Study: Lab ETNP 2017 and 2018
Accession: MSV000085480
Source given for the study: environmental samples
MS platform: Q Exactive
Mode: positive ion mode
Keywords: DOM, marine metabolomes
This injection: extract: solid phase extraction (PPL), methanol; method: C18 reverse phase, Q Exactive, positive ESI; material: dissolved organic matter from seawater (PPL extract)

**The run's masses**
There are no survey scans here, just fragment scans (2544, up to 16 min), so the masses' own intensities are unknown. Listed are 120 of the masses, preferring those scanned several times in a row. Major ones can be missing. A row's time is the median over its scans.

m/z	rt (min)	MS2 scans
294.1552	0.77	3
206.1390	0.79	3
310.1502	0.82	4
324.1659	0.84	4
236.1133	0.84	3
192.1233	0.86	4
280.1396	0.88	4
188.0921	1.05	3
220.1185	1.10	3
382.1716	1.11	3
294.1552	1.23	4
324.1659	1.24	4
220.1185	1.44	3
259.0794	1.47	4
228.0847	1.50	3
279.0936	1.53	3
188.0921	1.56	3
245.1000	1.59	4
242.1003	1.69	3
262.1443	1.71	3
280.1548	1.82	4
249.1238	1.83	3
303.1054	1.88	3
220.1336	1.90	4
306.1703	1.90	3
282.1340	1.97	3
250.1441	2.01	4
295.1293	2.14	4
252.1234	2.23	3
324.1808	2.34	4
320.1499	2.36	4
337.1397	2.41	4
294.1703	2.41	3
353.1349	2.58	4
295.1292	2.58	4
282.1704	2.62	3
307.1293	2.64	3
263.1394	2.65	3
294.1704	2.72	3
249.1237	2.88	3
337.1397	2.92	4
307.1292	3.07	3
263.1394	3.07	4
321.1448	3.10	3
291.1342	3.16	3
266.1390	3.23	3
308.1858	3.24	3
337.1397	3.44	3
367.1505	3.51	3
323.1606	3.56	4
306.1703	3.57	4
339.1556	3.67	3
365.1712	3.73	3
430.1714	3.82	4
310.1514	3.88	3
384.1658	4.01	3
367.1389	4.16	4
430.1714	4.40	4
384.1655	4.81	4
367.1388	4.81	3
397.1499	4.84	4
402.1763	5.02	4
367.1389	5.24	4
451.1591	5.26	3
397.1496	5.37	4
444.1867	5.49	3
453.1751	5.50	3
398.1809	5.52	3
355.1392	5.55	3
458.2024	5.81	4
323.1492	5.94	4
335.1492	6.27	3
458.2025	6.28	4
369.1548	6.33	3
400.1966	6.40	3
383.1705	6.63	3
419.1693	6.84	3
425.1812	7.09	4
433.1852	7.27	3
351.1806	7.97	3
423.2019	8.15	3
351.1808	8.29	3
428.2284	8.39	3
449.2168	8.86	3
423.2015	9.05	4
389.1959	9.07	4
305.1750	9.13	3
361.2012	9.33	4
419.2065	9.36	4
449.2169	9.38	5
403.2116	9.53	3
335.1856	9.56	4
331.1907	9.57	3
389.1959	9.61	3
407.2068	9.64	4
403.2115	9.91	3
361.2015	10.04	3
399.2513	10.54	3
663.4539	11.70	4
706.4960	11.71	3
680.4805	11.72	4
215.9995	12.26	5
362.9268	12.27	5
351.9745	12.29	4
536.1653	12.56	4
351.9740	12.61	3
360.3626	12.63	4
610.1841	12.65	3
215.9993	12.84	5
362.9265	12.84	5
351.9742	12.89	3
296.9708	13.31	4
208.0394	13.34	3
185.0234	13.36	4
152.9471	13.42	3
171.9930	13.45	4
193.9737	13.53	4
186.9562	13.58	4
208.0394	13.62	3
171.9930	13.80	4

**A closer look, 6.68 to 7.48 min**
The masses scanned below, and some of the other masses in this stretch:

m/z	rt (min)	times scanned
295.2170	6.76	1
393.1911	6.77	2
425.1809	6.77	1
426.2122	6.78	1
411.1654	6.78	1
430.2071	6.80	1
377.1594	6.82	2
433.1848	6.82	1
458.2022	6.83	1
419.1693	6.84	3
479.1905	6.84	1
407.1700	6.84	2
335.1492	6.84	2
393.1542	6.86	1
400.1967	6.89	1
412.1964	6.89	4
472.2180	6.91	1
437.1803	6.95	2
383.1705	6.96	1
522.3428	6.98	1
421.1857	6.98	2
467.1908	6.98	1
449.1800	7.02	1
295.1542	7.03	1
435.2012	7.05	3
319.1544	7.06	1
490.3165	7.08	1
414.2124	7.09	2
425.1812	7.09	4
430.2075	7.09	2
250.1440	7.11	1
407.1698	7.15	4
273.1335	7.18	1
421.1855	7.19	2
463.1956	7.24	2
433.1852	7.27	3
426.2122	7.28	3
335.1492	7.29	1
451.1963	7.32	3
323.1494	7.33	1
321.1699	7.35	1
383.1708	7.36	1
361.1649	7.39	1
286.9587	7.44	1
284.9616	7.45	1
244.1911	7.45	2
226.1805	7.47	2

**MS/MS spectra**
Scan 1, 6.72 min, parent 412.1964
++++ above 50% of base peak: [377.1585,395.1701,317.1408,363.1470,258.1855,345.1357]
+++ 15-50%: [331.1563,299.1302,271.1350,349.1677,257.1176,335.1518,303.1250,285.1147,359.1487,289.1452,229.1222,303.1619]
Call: Composition C20H30NO8+; not identified further. This ion alone may not settle the call.

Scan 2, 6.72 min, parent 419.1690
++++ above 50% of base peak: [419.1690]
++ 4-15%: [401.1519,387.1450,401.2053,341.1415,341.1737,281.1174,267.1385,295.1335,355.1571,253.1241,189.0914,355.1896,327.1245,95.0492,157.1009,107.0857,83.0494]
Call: Composition C22H27O8+; not identified further. This scan alone may not settle the call. (p = 0.92).
Fragment ions: 83.0494: C5H7O+ | 95.0492: C6H7O+ | 107.0857: C8H11+ | 157.1009: C12H13+ | 189.0914: C12H13O2+ | 267.1385: C18H19O2+ (C4H8O6 lost) | 281.1174: C18H17O3+ (C4H10O5 lost) | 295.1335: C19H19O3+ (C3H8O5 lost) | 327.1245: C19H19O5+ (C3H8O3 lost) | 387.1450: C21H23O7+ (CH4O lost) | 419.1690: precursor

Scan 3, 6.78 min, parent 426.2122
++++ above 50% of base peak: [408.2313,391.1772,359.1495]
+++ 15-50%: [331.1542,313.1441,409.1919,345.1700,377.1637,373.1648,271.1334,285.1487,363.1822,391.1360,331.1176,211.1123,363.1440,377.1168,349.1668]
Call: C21H32NO8+; most likely C21H28O8 as [M+NH4]+. No structure assigned. (p = 0.95).
Fragment ions: 211.1123: C15H15O+ | 285.1487: C18H21O3+ | 313.1441: C19H21O4+ | 331.1176: C18H19O6+ | 331.1542: C19H23O5+ | 345.1700: C20H25O5+ | 359.1495: C20H23O6+ | 363.1440: C19H23O7+ | 363.1822: C20H27O6+ (CH5NO2 lost) | 373.1648: C21H25O6+ (2 H2O + NH3 lost) | 391.1772: C21H27O7+ (H2O + NH3 lost)

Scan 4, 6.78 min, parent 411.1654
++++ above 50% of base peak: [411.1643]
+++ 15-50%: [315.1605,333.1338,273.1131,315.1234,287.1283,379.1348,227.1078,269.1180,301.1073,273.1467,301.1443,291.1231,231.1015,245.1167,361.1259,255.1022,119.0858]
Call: C20H27O9+; most likely C20H26O9 as [M+H]+. No structure assigned. (p = 0.88).
Fragment ions: 119.0858: C9H11+ | 227.1078: C15H15O2+ (C5H12O7 lost) | 231.1015: C14H15O3+ (C6H12O6 lost) | 245.1167: C15H17O3+ (C5H10O6 lost) | 269.1180: C17H17O3+ | 273.1131: C16H17O4+ (C4H10O5 lost) | 287.1283: C17H19O4+ (C3H8O5 lost) | 291.1231: C16H19O5+ (C4H8O4 lost) | 301.1073: C17H17O5+ | 301.1443: C18H21O4+ (C2H6O5 lost) | 315.1234: C18H19O5+ | 315.1605: C19H23O4+ (CH4O5 lost) | 333.1338: C18H21O6+ (C2H6O3 lost) | 411.1643: precursor

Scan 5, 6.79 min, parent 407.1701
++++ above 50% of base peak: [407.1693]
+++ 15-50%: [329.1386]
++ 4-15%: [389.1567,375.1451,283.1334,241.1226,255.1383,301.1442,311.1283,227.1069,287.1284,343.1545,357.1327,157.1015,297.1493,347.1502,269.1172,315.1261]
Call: C21H27O8+; most likely C21H26O8 as [M+H]+. No structure assigned. (p = 0.88).
Fragment ions: 157.1015: C12H13+ | 227.1069: C15H15O2+ (C6H12O6 lost) | 241.1226: C16H17O2+ (C5H10O6 lost) | 255.1383: C17H19O2+ (C4H8O6 lost) | 269.1172: C17H17O3+ (C4H10O5 lost) | 283.1334: C18H19O3+ (C3H8O5 lost) | 287.1284: C17H19O4+ (C4H8O4 lost) | 297.1493: C19H21O3+ (C2H6O5 lost) | 301.1442: C18H21O4+ (C3H6O4 lost) | 311.1283: C19H19O4+ | 329.1386: C19H21O5+ (C2H6O3 lost) | 343.1545: C20H23O5+ (CH2O2 + H2O lost) | 347.1502: C19H23O6+ (C2H4O2 lost) | 357.1327: C20H21O6+ | 375.1451: C20H23O7+ (CH4O lost) | 407.1693: precursor

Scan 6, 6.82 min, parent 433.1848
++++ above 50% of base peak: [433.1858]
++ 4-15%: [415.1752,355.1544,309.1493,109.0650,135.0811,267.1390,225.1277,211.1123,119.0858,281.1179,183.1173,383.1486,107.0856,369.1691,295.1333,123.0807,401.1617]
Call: C23H29O8+; most likely C23H28O8 as [M+H]+. No structure assigned. This scan alone may not settle the call. (p = 0.77).
Fragment ions: 107.0856: C8H11+ | 109.0650: C7H9O+ | 119.0858: C9H11+ | 123.0807: C8H11O+ | 135.0811: C9H11O+ | 183.1173: C14H15+ | 211.1123: C15H15O+ | 225.1277: C16H17O+ | 267.1390: C18H19O2+ (C5H10O6 lost) | 281.1179: C18H17O3+ (C5H12O5 lost) | 295.1333: C19H19O3+ (C4H10O5 lost) | 309.1493: C20H21O3+ (C3H8O5 lost) | 355.1544: C21H23O5+ (C2H6O3 lost) | 369.1691: C22H25O5+ (CH2O2 + H2O lost) | 383.1486: C22H23O6+ | 401.1617: C22H25O7+ (CH4O lost) | 415.1752: C23H27O7+ (H2O lost) | 433.1858: precursor
Possible structures for C23H28O8 [M+H]+ (probability): Salvinorin A, COC(=O)C1CC(OC(C)=O)C(=O)C2C1(C)CCC1C(=O)OC(c3ccoc3)CC12C (0.40) | COC(=O)C1=CCC23CCC(C(C)(C=CC=C(C)C(=O)O)OC2=O)C3(C(=O)OC)CC1 (0.08) | CC1(C)OC(=O)C=CC2(C)C1CC(=O)C1(C)C2CCC2(C)C(C(=O)O)OC(=O)C3OC321 (0.03) | not listed (0.49)

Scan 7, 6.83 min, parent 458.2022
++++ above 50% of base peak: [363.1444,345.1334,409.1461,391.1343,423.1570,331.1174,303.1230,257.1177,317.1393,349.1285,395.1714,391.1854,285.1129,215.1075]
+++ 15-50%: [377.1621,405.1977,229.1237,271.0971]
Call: Ion formula probably C21H32NO10+. (p = 0.54).
Fragment ions: 215.1075: C14H15O2+ | 317.1393: C18H21O5+ | 331.1174: C18H19O6+ | 345.1334: C19H21O6+ | 349.1285: C18H21O7+ | 363.1444: C19H23O7+ | 391.1854: C17H29NO9+• | 395.1714: C20H27O8+ (CH5NO2 lost)

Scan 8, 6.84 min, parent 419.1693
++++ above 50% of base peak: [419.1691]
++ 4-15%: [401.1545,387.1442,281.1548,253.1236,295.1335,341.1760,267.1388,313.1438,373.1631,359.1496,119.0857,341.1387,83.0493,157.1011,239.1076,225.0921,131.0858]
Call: Ion formula probably C22H27O8+. This scan alone may not settle the call. (p = 0.84).
Fragment ions: 83.0493: C5H7O+ | 119.0857: C9H11+ | 131.0858: C10H11+ | 157.1011: C12H13+ | 225.0921: C15H13O2+ (C7H14O6 lost) | 239.1076: C16H15O2+ (C6H12O6 lost) | 253.1236: C17H17O2+ (C5H10O6 lost) | 267.1388: C18H19O2+ (C4H8O6 lost) | 281.1548: C19H21O2+ (C3H6O6 lost) | 295.1335: C19H19O3+ (C3H8O5 lost) | 313.1438: C19H21O4+ (C3H6O4 lost) | 341.1387: C20H21O5+ (C2H6O3 lost) | 341.1760: C21H25O4+ (CH2O4 lost) | 359.1496: C20H23O6+ (C2H4O2 lost) | 387.1442: C21H23O7+ (CH4O lost) | 419.1691: precursor

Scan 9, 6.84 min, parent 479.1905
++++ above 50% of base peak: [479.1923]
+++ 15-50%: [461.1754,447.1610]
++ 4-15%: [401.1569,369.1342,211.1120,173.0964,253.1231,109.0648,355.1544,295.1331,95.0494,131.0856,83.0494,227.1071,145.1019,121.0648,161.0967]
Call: Ion formula probably C24H31O10+. This scan alone may not settle the call. (p = 0.80).
Fragment ions: 83.0494: C5H7O+ | 95.0494: C6H7O+ | 109.0648: C7H9O+ | 121.0648: C8H9O+ | 131.0856: C10H11+ | 145.1019: C11H13+ | 161.0967: C11H13O+ | 173.0964: C12H13O+ | 211.1120: C15H15O+ | 227.1071: C15H15O2+ | 253.1231: C17H17O2+ | 295.1331: C19H19O3+ (C5H12O7 lost) | 355.1544: C21H23O5+ (C3H8O5 lost) | 369.1342: C21H21O6+ | 479.1923: precursor

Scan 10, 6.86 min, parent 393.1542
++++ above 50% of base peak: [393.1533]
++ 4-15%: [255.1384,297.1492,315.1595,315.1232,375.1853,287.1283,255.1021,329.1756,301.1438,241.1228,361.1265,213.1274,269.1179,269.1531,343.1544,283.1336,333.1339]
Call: C20H25O8+; most likely C20H24O8 as [M+H]+. No structure assigned. (p = 0.86).
Fragment ions: 213.1274: C15H17O+ (C5H8O7 lost) | 241.1228: C16H17O2+ (C4H8O6 lost) | 255.1021: C16H15O3+ (C4H10O5 lost) | 255.1384: C17H19O2+ (C3H6O6 lost) | 269.1179: C17H17O3+ (C3H8O5 lost) | 269.1531: C18H21O2+ (C2H4O6 lost) | 283.1336: C18H19O3+ (C2H6O5 lost) | 287.1283: C17H19O4+ (C3H6O4 lost) | 297.1492: C19H21O3+ (CH4O5 lost) | 301.1438: C18H21O4+ (C2H4O4 lost) | 315.1232: C18H19O5+ (C2H6O3 lost) | 315.1595: C19H23O4+ (CH2O4 lost) | 333.1339: C18H21O6+ (C2H4O2 lost) | 393.1533: precursor

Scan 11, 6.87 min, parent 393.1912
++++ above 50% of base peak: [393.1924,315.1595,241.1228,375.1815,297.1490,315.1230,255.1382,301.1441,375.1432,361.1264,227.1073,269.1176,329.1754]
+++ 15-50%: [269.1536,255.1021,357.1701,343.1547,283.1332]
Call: C21H29O7+; most likely C21H28O7 as [M+H]+. No structure assigned. (p = 0.88).
Fragment ions: 227.1073: C15H15O2+ (C6H14O5 lost) | 241.1228: C16H17O2+ (C5H12O5 lost) | 255.1382: C17H19O2+ (C4H10O5 lost) | 269.1536: C18H21O2+ (C3H8O5 lost) | 283.1332: C18H19O3+ | 297.1490: C19H21O3+ | 301.1441: C18H21O4+ (C3H8O3 lost) | 315.1230: C18H19O5+ | 315.1595: C19H23O4+ (C2H6O3 lost) | 329.1754: C20H25O4+ (CH2O2 + H2O lost) | 343.1547: C20H23O5+ | 357.1701: C21H25O5+ (2 H2O lost) | 375.1815: C21H27O6+ (H2O lost) | 393.1924: precursor

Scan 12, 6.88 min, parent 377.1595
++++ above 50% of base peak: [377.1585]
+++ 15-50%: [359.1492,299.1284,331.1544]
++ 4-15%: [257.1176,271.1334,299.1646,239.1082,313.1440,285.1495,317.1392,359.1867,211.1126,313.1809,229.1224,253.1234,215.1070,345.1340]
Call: Composition C20H25O7+; not identified further. This scan alone may not settle the call. (p = 0.97).
Fragment ions: 211.1126: C15H15O+ (C5H10O6 lost) | 215.1070: C14H15O2+ (C6H10O5 lost) | 229.1224: C15H17O2+ (C5H8O5 lost) | 253.1234: C17H17O2+ (C3H8O5 lost) | 257.1176: C16H17O3+ (C4H8O4 lost) | 271.1334: C17H19O3+ (C3H6O4 lost) | 285.1495: C18H21O3+ (C2H4O4 lost) | 299.1284: C18H19O4+ (C2H6O3 lost) | 299.1646: C19H23O3+ (CH2O4 lost) | 313.1440: C19H21O4+ (CH2O2 + H2O lost) | 317.1392: C18H21O5+ (C2H4O2 lost) | 331.1544: C19H23O5+ (CH2O2 lost) | 345.1340: C19H21O6+ (CH4O lost) | 359.1492: C20H23O6+ (H2O lost) | 377.1585: precursor

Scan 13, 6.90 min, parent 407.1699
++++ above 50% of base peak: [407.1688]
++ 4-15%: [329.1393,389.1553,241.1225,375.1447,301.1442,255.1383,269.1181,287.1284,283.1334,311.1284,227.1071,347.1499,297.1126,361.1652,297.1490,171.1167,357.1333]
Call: C21H27O8+; most likely C21H26O8 as [M+H]+. No structure assigned. (p = 0.87).
Fragment ions: 171.1167: C13H15+ | 227.1071: C15H15O2+ (C6H12O6 lost) | 241.1225: C16H17O2+ (C5H10O6 lost) | 255.1383: C17H19O2+ (C4H8O6 lost) | 269.1181: C17H17O3+ (C4H10O5 lost) | 283.1334: C18H19O3+ (C3H8O5 lost) | 287.1284: C17H19O4+ (C4H8O4 lost) | 297.1126: C18H17O4+ | 297.1490: C19H21O3+ (C2H6O5 lost) | 301.1442: C18H21O4+ (C3H6O4 lost) | 311.1284: C19H19O4+ | 329.1393: C19H21O5+ (C2H6O3 lost) | 347.1499: C19H23O6+ (C2H4O2 lost) | 357.1333: C20H21O6+ | 361.1652: C20H25O6+ (CH2O2 lost) | 375.1447: C20H23O7+ (CH4O lost) | 407.1688: precursor

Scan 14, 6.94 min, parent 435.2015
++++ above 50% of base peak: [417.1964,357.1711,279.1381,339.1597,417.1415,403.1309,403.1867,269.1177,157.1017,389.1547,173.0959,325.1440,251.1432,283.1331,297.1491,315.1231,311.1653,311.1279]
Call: C23H31O8+; most likely C23H30O8 as [M+H]+. No structure assigned. (p = 0.91).
Fragment ions: 157.1017: C12H13+ | 173.0959: C12H13O+ | 251.1432: C18H19O+ (C5H12O7 lost) | 269.1177: C17H17O3+ (C6H14O5 lost) | 283.1331: C18H19O3+ (C5H12O5 lost) | 297.1491: C19H21O3+ (C4H10O5 lost) | 311.1653: C20H23O3+ (C3H8O5 lost) | 315.1231: C18H19O5+ (C5H12O3 lost) | 325.1440: C20H21O4+ | 339.1597: C21H23O4+ | 357.1711: C21H25O5+ (C2H6O3 lost)

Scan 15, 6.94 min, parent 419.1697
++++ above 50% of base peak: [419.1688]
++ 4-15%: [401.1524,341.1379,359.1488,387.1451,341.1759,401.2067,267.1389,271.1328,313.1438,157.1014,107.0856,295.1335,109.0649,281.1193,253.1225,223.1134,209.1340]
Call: Ion formula probably C22H27O8+. (p = 0.54).
Fragment ions: 107.0856: C8H11+ | 109.0649: C7H9O+ | 157.1014: C12H13+ | 253.1225: C17H17O2+ (C5H10O6 lost) | 267.1389: C18H19O2+ (C4H8O6 lost) | 271.1328: C17H19O3+ (C5H8O5 lost) | 295.1335: C19H19O3+ (C3H8O5 lost) | 313.1438: C19H21O4+ (C3H6O4 lost) | 341.1379: C20H21O5+ (C2H6O3 lost) | 341.1759: C21H25O4+ (CH2O4 lost) | 359.1488: C20H23O6+ (C2H4O2 lost) | 387.1451: C21H23O7+ (CH4O lost) | 419.1688: precursor

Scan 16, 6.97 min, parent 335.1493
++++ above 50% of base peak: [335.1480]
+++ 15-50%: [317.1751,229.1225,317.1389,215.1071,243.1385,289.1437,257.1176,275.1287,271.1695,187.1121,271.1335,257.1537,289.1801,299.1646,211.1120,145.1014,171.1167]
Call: Composition C18H23O6+; not identified further. (p = 1.00).
Fragment ions: 145.1014: C11H13+ (C7H10O6 lost) | 171.1167: C13H15+ (C5H8O6 lost) | 187.1121: C13H15O+ (C5H8O5 lost) | 211.1120: C15H15O+ (C3H8O5 lost) | 215.1071: C14H15O2+ (C4H8O4 lost) | 229.1225: C15H17O2+ (C3H6O4 lost) | 243.1385: C16H19O2+ (C2H4O4 lost) | 257.1176: C16H17O3+ (C2H6O3 lost) | 257.1537: C17H21O2+ (CH2O4 lost) | 271.1335: C17H19O3+ (CH2O2 + H2O lost) | 275.1287: C16H19O4+ (C2H4O2 lost) | 289.1437: C17H21O4+ (CH2O2 lost) | 317.1389: C18H21O5+ (H2O lost) | 335.1480: precursor

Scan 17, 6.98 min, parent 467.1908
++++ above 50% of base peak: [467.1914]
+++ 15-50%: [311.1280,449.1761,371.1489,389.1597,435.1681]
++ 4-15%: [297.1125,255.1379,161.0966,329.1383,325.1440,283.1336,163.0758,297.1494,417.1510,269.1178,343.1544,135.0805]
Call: Ion formula probably C23H31O10+. (p = 0.67).
Fragment ions: 135.0805: C9H11O+ | 161.0966: C11H13O+ | 163.0758: C10H11O2+ | 255.1379: C17H19O2+ | 269.1178: C17H17O3+ (C6H14O7 lost) | 283.1336: C18H19O3+ (C5H12O7 lost) | 297.1494: C19H21O3+ (C4H10O7 lost) | 325.1440: C20H21O4+ | 329.1383: C19H21O5+ (C4H10O5 lost) | 343.1544: C20H23O5+ (C3H8O5 lost) | 371.1489: C21H23O6+ | 389.1597: C21H25O7+ (C2H6O3 lost) | 467.1914: precursor

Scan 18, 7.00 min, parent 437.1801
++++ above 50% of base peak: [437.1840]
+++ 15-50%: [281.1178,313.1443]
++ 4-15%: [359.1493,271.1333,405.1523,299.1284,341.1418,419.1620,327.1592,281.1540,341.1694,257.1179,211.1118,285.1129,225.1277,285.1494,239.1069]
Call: C22H29O9+; most likely C22H28O9 as [M+H]+. No structure assigned. (p = 0.80).
Fragment ions: 211.1118: C15H15O+ | 225.1277: C16H17O+ | 239.1069: C16H15O2+ (C6H14O7 lost) | 257.1179: C16H17O3+ (C6H12O6 lost) | 271.1333: C17H19O3+ (C5H10O6 lost) | 281.1540: C19H21O2+ (C3H8O7 lost) | 285.1129: C17H17O4+ (C5H12O5 lost) | 285.1494: C18H21O3+ (C4H8O6 lost) | 299.1284: C18H19O4+ (C4H10O5 lost) | 313.1443: C19H21O4+ (C3H8O5 lost) | 327.1592: C20H23O4+ (C2H6O5 lost) | 359.1493: C20H23O6+ (C2H6O3 lost) | 437.1840: precursor

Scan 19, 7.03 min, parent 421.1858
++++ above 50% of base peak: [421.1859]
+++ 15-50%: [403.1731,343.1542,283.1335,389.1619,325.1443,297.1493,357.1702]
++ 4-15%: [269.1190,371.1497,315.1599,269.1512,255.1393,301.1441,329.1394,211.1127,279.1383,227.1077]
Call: Ion formula probably C22H29O8+. (p = 0.89).
Fragment ions: 211.1127: C15H15O+ | 227.1077: C15H15O2+ (C7H14O6 lost) | 255.1393: C17H19O2+ (C5H10O6 lost) | 279.1383: C19H19O2+ | 283.1335: C18H19O3+ (C4H10O5 lost) | 297.1493: C19H21O3+ (C3H8O5 lost) | 301.1441: C18H21O4+ (C4H8O4 lost) | 315.1599: C19H23O4+ (C3H6O4 lost) | 325.1443: C20H21O4+ | 329.1394: C19H21O5+ (C3H8O3 lost) | 343.1542: C20H23O5+ (C2H6O3 lost) | 357.1702: C21H25O5+ (CH2O2 + H2O lost) | 371.1497: C21H23O6+ | 421.1859: precursor

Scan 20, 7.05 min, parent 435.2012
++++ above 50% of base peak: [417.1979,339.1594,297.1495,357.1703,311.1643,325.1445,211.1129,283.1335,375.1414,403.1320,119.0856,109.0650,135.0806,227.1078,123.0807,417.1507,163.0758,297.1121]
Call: C23H31O8+; most likely C23H30O8 as [M+H]+. No structure assigned. This scan alone may not settle the call. (p = 0.77).
Fragment ions: 109.0650: C7H9O+ | 119.0856: C9H11+ | 123.0807: C8H11O+ | 135.0806: C9H11O+ | 163.0758: C10H11O2+ | 211.1129: C15H15O+ | 227.1078: C15H15O2+ | 283.1335: C18H19O3+ (C5H12O5 lost) | 297.1495: C19H21O3+ (C4H10O5 lost) | 311.1643: C20H23O3+ (C3H8O5 lost) | 325.1445: C20H21O4+ | 339.1594: C21H23O4+ | 357.1703: C21H25O5+ (C2H6O3 lost)

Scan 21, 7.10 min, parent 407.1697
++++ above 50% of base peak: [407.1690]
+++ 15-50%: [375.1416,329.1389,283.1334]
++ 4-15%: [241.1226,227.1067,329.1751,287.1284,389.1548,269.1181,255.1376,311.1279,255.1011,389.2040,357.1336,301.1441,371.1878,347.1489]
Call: C21H27O8+; most likely C21H26O8 as [M+H]+. No structure assigned. (p = 0.86).
Fragment ions: 227.1067: C15H15O2+ (C6H12O6 lost) | 241.1226: C16H17O2+ (C5H10O6 lost) | 255.1011: C16H15O3+ (C5H12O5 lost) | 255.1376: C17H19O2+ (C4H8O6 lost) | 269.1181: C17H17O3+ (C4H10O5 lost) | 283.1334: C18H19O3+ (C3H8O5 lost) | 287.1284: C17H19O4+ (C4H8O4 lost) | 301.1441: C18H21O4+ (C3H6O4 lost) | 311.1279: C19H19O4+ | 329.1389: C19H21O5+ (C2H6O3 lost) | 329.1751: C20H25O4+ (CH2O4 lost) | 347.1489: C19H23O6+ (C2H4O2 lost) | 357.1336: C20H21O6+ | 407.1690: precursor

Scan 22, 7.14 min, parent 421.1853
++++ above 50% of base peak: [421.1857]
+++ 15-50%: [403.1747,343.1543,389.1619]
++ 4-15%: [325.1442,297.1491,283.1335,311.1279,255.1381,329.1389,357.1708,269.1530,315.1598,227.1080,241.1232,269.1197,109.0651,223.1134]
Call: C22H29O8+; most likely C22H28O8 as [M+H]+. No structure assigned. (p = 0.87).
Fragment ions: 109.0651: C7H9O+ | 227.1080: C15H15O2+ (C7H14O6 lost) | 241.1232: C16H17O2+ (C6H12O6 lost) | 255.1381: C17H19O2+ (C5H10O6 lost) | 269.1530: C18H21O2+ (C4H8O6 lost) | 283.1335: C18H19O3+ (C4H10O5 lost) | 297.1491: C19H21O3+ (C3H8O5 lost) | 311.1279: C19H19O4+ | 315.1598: C19H23O4+ (C3H6O4 lost) | 325.1442: C20H21O4+ | 329.1389: C19H21O5+ (C3H8O3 lost) | 343.1543: C20H23O5+ (C2H6O3 lost) | 357.1708: C21H25O5+ (CH2O2 + H2O lost) | 403.1747: C22H27O7+ (H2O lost) | 421.1857: precursor

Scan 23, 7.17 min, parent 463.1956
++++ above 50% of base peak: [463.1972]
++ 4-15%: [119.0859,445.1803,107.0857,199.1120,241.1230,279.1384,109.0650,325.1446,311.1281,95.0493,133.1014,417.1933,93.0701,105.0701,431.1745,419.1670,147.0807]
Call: Ion formula probably C24H31O9+. (p = 0.54).
Fragment ions: 93.0701: C7H9+ | 95.0493: C6H7O+ | 105.0701: C8H9+ | 107.0857: C8H11+ | 109.0650: C7H9O+ | 119.0859: C9H11+ | 133.1014: C10H13+ | 147.0807: C10H11O+ | 199.1120: C14H15O+ | 241.1230: C16H17O2+ | 279.1384: C19H19O2+ (C5H12O7 lost) | 311.1281: C19H19O4+ (C5H12O5 lost) | 325.1446: C20H21O4+ (C4H10O5 lost) | 463.1972: precursor

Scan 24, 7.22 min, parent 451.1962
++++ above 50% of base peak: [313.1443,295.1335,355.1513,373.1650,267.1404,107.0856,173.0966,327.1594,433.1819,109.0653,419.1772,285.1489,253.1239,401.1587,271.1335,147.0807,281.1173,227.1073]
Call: C23H31O9+; most likely C23H30O9 as [M+H]+. No structure assigned. (p = 0.86).
Fragment ions: 107.0856: C8H11+ | 109.0653: C7H9O+ | 147.0807: C10H11O+ | 173.0966: C12H13O+ | 227.1073: C15H15O2+ | 271.1335: C17H19O3+ (C6H12O6 lost) | 285.1489: C18H21O3+ (C5H10O6 lost) | 313.1443: C19H21O4+ (C4H10O5 lost) | 327.1594: C20H23O4+ (C3H8O5 lost) | 373.1650: C21H25O6+ (C2H6O3 lost) | 401.1587: C22H25O7+

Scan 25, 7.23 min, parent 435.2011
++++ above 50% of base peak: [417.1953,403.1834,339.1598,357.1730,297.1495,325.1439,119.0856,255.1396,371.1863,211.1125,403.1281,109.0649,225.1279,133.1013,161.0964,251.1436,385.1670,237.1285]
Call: Ion formula probably C23H31O8+. (p = 0.57).
Fragment ions: 109.0649: C7H9O+ | 119.0856: C9H11+ | 133.1013: C10H13+ | 161.0964: C11H13O+ | 211.1125: C15H15O+ | 225.1279: C16H17O+ | 237.1285: C17H17O+ (C6H14O7 lost) | 251.1436: C18H19O+ (C5H12O7 lost) | 297.1495: C19H21O3+ (C4H10O5 lost) | 325.1439: C20H21O4+ | 339.1598: C21H23O4+ | 371.1863: C22H27O5+ (CH2O2 + H2O lost)

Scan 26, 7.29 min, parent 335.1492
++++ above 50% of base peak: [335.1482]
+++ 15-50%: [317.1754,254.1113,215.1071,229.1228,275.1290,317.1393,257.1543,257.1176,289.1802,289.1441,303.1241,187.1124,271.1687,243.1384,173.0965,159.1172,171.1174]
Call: Composition C18H23O6+; not identified further. (p = 1.00).
Fragment ions: 159.1172: C12H15+ (C6H8O6 lost) | 171.1174: C13H15+ (C5H8O6 lost) | 173.0965: C12H13O+ (C6H10O5 lost) | 187.1124: C13H15O+ (C5H8O5 lost) | 215.1071: C14H15O2+ (C4H8O4 lost) | 229.1228: C15H17O2+ (C3H6O4 lost) | 243.1384: C16H19O2+ (C2H4O4 lost) | 257.1176: C16H17O3+ (C2H6O3 lost) | 257.1543: C17H21O2+ (CH2O4 lost) | 275.1290: C16H19O4+ (C2H4O2 lost) | 289.1441: C17H21O4+ (CH2O2 lost) | 303.1241: C17H19O5+ (CH4O lost) | 317.1393: C18H21O5+ (H2O lost) | 335.1482: precursor

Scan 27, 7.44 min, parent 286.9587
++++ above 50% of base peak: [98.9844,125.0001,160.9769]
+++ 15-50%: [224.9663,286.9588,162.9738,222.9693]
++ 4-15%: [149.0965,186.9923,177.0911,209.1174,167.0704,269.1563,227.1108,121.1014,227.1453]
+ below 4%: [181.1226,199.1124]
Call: Likely Tris(2-chloroethyl) phosphate, O=P(OCCCl)(OCCCl)OCCCl (C6H12Cl3O4P, [M+H]+). What was isolated is the M+2 isotope of that ion. (p = 0.71)

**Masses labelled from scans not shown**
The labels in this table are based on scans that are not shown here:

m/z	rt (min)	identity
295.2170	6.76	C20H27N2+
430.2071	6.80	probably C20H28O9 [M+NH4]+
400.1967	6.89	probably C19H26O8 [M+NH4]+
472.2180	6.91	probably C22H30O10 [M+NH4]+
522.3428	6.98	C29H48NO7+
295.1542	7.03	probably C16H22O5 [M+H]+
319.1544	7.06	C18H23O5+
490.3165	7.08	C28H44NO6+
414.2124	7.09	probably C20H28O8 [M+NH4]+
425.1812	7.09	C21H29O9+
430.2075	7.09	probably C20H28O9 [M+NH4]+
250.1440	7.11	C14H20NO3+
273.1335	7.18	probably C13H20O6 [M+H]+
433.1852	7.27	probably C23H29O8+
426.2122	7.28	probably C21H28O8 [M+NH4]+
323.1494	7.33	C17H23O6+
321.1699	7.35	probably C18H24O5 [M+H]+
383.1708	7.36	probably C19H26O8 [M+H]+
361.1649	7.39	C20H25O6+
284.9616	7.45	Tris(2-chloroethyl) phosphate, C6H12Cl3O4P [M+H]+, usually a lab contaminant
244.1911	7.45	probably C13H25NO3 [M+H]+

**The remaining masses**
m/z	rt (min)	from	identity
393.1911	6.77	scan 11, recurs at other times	probably C21H28O7 [M+H]+ (perhaps background, or a peak's tail)
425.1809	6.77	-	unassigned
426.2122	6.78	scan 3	probably C21H28O8 [M+NH4]+
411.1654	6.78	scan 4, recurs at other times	probably C20H26O9 [M+H]+ (perhaps background, or a peak's tail)
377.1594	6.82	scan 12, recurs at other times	probably C20H25O7+ (perhaps background, or a peak's tail)
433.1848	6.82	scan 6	probably C23H28O8 [M+H]+
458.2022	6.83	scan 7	tentatively C21H32NO10+
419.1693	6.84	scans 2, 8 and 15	probably C22H27O8+
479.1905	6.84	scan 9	tentatively C24H31O10+
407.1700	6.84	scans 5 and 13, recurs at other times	probably C21H26O8 [M+H]+ (perhaps background, or a peak's tail)
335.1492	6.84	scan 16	C18H23O6+
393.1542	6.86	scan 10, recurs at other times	probably C20H24O8 [M+H]+ (perhaps background, or a peak's tail)
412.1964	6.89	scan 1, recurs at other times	probably C20H30NO8+ (perhaps background, or a peak's tail)
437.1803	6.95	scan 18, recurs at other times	probably C22H28O9 [M+H]+ (perhaps background, or a peak's tail)
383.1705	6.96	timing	probably [M+H]+ of the molecule that gives 400.1967 (C19H26O8)
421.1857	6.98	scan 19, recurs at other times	tentatively C22H29O8+ (perhaps background, or a peak's tail)
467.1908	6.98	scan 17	tentatively C23H31O10+
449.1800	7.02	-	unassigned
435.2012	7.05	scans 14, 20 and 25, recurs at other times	probably C23H30O8 [M+H]+ (perhaps background, or a peak's tail)
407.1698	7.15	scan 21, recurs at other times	probably C21H26O8 [M+H]+ (perhaps background, or a peak's tail)
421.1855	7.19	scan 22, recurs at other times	probably C22H28O8 [M+H]+ (perhaps background, or a peak's tail)
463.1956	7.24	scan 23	tentatively C24H31O9+
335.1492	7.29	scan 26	C18H23O6+
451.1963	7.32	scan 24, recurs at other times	probably C23H30O9 [M+H]+ (perhaps background, or a peak's tail)
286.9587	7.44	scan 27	perhaps an isotope peak of C6H13Cl3O4P+
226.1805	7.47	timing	probably [M+H-H2O]+ of the molecule that gives 244.1911 (C13H25NO3)

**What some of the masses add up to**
- At 6.89 min, 2 masses probably come from one molecule, C19H26O8: 400.1967 [M+NH4]+ and 383.1705 [M+H]+.
- At 7.45 min, 2 masses probably come from one molecule, C13H25NO3: 244.1911 [M+H]+ and 226.1805 [M+H-H2O]+.